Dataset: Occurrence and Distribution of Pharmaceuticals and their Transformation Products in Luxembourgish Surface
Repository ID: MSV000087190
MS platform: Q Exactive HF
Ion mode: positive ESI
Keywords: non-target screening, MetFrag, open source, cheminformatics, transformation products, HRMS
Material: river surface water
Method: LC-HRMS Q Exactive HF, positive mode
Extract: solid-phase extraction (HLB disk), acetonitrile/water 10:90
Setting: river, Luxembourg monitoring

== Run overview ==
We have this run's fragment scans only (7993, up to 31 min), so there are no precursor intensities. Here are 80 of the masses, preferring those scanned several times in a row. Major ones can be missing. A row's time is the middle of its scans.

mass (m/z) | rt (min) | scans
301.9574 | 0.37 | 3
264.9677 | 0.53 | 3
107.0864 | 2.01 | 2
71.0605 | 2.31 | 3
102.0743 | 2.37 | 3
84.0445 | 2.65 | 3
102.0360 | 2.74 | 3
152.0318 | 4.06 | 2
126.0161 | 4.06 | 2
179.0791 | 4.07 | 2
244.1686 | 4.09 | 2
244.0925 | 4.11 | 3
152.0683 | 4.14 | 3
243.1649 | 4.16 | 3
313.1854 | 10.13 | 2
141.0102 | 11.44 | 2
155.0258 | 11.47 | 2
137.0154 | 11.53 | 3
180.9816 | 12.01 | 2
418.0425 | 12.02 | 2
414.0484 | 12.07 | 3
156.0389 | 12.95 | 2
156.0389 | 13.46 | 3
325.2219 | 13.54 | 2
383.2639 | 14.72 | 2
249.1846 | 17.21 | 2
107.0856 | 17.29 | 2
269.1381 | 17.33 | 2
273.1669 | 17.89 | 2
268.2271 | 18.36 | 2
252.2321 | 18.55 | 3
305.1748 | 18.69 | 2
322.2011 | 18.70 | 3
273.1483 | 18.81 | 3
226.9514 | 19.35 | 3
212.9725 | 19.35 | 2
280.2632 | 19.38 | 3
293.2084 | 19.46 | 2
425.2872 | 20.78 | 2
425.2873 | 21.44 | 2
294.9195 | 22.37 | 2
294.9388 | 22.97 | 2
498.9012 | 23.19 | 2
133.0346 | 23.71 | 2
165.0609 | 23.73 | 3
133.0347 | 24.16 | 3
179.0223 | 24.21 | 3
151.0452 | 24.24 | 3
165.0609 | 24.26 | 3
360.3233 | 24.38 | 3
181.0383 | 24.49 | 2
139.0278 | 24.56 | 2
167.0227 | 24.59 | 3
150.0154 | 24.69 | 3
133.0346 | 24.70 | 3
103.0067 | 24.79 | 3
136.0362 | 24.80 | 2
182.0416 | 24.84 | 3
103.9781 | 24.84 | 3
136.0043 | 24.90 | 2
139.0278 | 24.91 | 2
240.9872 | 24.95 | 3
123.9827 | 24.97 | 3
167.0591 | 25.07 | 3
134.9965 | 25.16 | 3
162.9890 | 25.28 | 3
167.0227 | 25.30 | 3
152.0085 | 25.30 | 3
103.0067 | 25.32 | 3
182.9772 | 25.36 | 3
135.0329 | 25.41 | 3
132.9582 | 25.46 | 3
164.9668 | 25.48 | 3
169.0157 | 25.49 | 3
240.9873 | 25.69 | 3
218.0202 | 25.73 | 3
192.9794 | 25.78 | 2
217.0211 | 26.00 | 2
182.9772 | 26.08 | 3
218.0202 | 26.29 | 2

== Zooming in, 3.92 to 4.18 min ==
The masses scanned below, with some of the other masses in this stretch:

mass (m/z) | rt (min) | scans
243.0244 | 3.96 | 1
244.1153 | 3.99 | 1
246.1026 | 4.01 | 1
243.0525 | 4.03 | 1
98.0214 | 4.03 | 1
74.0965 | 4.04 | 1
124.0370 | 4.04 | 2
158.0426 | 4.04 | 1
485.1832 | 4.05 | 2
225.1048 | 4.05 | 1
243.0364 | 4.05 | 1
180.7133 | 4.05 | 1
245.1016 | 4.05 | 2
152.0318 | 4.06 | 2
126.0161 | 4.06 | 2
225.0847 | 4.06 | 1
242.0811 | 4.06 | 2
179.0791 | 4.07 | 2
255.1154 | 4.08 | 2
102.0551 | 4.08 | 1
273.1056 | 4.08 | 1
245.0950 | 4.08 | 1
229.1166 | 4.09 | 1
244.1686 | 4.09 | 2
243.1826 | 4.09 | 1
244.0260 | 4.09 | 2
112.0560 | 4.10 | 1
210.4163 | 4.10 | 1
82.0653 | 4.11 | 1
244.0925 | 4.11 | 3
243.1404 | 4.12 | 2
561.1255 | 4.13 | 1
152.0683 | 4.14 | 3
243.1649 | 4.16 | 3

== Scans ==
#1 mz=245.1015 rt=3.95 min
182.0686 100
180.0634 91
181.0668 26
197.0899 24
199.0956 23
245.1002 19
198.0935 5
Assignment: Tentative composition C8H14F3N2O3+. The selected precursor is its M+2 isotope peak.

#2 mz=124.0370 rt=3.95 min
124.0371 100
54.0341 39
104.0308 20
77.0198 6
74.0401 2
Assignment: Ion formula C4H7NNaO2+; adduct and structure open. Estimated probability 0.97. Class: Carboxylic acids and derivatives. This ion alone may not settle the call.
Peaks: m/z 124.0371 C4H7NNaO2+ precursor; m/z 54.0341 C3H4N+ (CH3NaO2 lost)

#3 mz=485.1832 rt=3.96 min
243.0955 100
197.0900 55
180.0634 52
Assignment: Tentative composition C16H27F6N4O6+. Estimated probability 0.82.
Peaks: m/z 197.0900 C7H12F3N2O+; m/z 180.0634 C7H9F3NO+

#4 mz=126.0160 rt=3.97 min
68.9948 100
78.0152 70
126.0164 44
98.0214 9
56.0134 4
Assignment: [M+H]+ of C3H2F3NO; best candidate, uncertain: 2,2,2-trifluoro-N-methylideneacetamide, C=NC(=O)C(F)(F)F. Estimated probability 0.52.
Structure candidates for C3H2F3NO [M+H]+, most likely first: 2,2,2-trifluoro-N-methylideneacetamide, C=NC(=O)C(F)(F)F 0.52; none of these 0.48
Peaks: m/z 126.0164 C3H3F3NO+ precursor; m/z 98.0214 C2H3F3N+ (CO lost); m/z 78.0152 C2H2F2N+ (CHFO lost); m/z 68.9948 CF3+ (C2H3NO lost); m/z 56.0134 C2H2NO+ (CHF3 lost)

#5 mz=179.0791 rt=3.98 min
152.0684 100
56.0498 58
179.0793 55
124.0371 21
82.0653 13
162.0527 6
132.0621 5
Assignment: Tentative composition C7H12N2NaO2+. This ion alone may not settle the call. Estimated probability 0.89.
Peaks: m/z 179.0793 C7H12N2NaO2+ precursor; m/z 162.0527 C7H9NNaO2+ (NH3 lost); m/z 152.0684 C6H11NNaO2+ (HCN lost); m/z 124.0371 C4H7NNaO2+ (C3H5N lost); m/z 82.0653 C5H8N+ (C2H4NNaO2 lost); m/z 56.0498 C3H6N+

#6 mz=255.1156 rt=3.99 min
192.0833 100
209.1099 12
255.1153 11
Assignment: Likely formula C9H16F2N2O4 ([M+H]+, ion C9H17F2N2O4+). Estimated probability 0.96.
Structure candidates for C9H16F2N2O4 [M+H]+, most likely first: NC(CCCCNCC(F)(F)C(=O)O)C(=O)O (in silico) 0.12; NC(CCCCC(N)(C(=O)O)C(F)F)C(=O)O (in silico) 0.04; none of these 0.84
Peaks: m/z 255.1153 C9H17F2N2O4+ precursor; m/z 209.1099 C8H15F2N2O2+ (CH2O2 lost); m/z 192.0833 C8H12F2NO2+ (CH5NO2 lost)

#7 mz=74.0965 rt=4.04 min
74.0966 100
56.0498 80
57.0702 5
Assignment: Tentative composition C4H12N+.

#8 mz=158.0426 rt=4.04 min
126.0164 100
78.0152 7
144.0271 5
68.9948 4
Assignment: Tentative composition C4H9NNaO4+. This ion alone may not settle the call. Estimated probability 0.61.
Peaks: m/z 144.0271 C3H7NNaO4+ (CH2 lost); m/z 126.0164 C3H5NNaO3+ (CH4O lost); m/z 68.9948 CH2NaO2+ (C3H7NO2 lost)

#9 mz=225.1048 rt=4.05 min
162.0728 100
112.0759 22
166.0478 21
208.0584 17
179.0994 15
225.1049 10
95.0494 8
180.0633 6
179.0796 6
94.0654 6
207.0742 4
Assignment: Losses from the precursor: CH2O2 to 179.0994. Low-mass fragments fit 112.0759 C6H10NO+, 95.0494 C6H7O+, 94.0654 C6H8N+.

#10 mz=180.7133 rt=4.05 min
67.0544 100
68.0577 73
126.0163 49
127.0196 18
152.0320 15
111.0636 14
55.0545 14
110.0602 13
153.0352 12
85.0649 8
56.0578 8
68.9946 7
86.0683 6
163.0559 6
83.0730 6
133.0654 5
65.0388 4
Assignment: No annotation.

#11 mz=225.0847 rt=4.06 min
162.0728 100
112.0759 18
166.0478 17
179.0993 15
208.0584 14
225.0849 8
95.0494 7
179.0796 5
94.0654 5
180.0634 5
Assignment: Tentative composition C8H12F3N2O2+. This ion alone may not settle the call. Estimated probability 0.75.
Peaks: m/z 225.0849 C8H12F3N2O2+ precursor; m/z 208.0584 C8H9F3NO2+ (NH3 lost); m/z 180.0634 C7H9F3NO+ (CH3NO lost); m/z 179.0796 C7H10F3N2+ (CH2O2 lost); m/z 166.0478 C6H7F3NO+ (C2H5NO lost); m/z 162.0728 C7H10F2NO+ (CH2FNO lost); m/z 112.0759 C6H10NO+; m/z 95.0494 C6H7O+; m/z 94.0654 C6H8N+

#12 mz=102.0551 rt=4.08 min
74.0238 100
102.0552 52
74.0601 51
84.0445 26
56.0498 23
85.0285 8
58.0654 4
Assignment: Likely Homoserine lactone, NC1CCOC1=O (C4H7NO2, [M+H]+). Estimated probability 0.76.
Structure candidates for C4H7NO2 [M+H]+, most likely first: Homoserine lactone, NC1CCOC1=O 0.76; none of these 0.24
Peaks: m/z 102.0552 C4H8NO2+ precursor; m/z 85.0285 C4H5O2+ (NH3 lost); m/z 84.0445 C4H6NO+ (H2O lost); m/z 74.0601 C3H8NO+ (CO lost); m/z 74.0238 C2H4NO2+ (C2H4 lost); m/z 58.0654 C3H8N+ (CO2 lost); m/z 56.0498 C3H6N+ (CH2O2 lost)

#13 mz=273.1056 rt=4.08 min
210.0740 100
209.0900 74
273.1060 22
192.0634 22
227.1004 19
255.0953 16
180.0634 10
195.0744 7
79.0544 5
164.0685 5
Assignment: Losses from the precursor: H2O to 255.0953, CH2O2 to 227.1004, CH2O2 + H2O to 209.0900. Formula candidates: C9H18N2NaO6+, score 0.74. The first would be C9H18N2O6 as [M+Na]+. Assuming C9H18N2NaO6+: peaks explained: 255.0953 C9H16N2NaO5+, 227.1004 C8H16N2NaO4+, 210.0740 C8H13NNaO4+, 209.0900 C8H14N2NaO3+, 195.0744 C7H12N2NaO3+, 180.0634 C7H11NNaO3+, 164.0685 C7H11NNaO2+, 79.0544 C6H7+.

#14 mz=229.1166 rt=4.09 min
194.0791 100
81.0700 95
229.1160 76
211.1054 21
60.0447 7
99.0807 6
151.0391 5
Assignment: Losses from the precursor: H2O to 211.1054, H2O + NH3 to 194.0791. Low-mass fragments fit 99.0807 C6H11O+, 81.0700 C6H9+, 60.0447 C2H6NO+.

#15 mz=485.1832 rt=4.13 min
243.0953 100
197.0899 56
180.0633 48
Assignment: Tentative composition C16H27F6N4O6+. Estimated probability 0.82.
Peaks: m/z 197.0899 C7H12F3N2O+; m/z 180.0633 C7H9F3NO+

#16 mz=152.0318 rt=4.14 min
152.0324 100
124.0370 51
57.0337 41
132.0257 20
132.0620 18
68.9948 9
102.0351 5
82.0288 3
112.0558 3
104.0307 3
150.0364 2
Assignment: Ion formula C5H7NNaO3+; adduct and structure open. This ion alone may not settle the call. Estimated probability 0.93.
Peaks: m/z 152.0324 C5H7NNaO3+ precursor; m/z 124.0370 C4H7NNaO2+ (CO lost); m/z 82.0288 C4H4NO+ (CH3NaO2 lost); m/z 68.9948 CH2NaO2+ (C4H5NO lost); m/z 57.0337 C3H5O+ (C2H2NNaO2 lost)

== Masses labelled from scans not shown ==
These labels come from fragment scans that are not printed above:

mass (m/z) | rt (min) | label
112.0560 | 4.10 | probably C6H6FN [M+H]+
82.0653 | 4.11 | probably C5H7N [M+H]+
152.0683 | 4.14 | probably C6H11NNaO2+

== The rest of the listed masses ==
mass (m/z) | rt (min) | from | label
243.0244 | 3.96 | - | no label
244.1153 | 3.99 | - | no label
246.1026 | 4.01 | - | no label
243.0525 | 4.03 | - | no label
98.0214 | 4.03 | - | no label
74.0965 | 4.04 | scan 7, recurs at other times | tentatively C4H12N+ (perhaps background, or a peak's tail)
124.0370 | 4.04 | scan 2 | probably C4H7NNaO2+
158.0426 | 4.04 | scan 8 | tentatively C4H9NNaO4+
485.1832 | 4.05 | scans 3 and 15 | tentatively C16H27F6N4O6+
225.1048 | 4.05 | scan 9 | no label
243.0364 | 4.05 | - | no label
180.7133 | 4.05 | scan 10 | no label
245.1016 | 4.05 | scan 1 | perhaps an isotope peak of C8H14F3N2O3+
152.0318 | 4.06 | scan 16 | probably C5H7NNaO3+
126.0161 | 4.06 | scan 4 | tentatively 2,2,2-trifluoro-N-methylideneacetamide, C3H2F3NO [M+H]+
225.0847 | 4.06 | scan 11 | tentatively C8H12F3N2O2+
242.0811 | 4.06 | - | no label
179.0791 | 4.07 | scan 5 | tentatively C7H12N2NaO2+
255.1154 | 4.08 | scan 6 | probably C9H16F2N2O4 [M+H]+
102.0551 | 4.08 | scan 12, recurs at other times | likely Homoserine lactone, C4H7NO2 [M+H]+ (perhaps background, or a peak's tail)
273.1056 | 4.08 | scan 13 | no label
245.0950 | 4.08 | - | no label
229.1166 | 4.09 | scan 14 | no label
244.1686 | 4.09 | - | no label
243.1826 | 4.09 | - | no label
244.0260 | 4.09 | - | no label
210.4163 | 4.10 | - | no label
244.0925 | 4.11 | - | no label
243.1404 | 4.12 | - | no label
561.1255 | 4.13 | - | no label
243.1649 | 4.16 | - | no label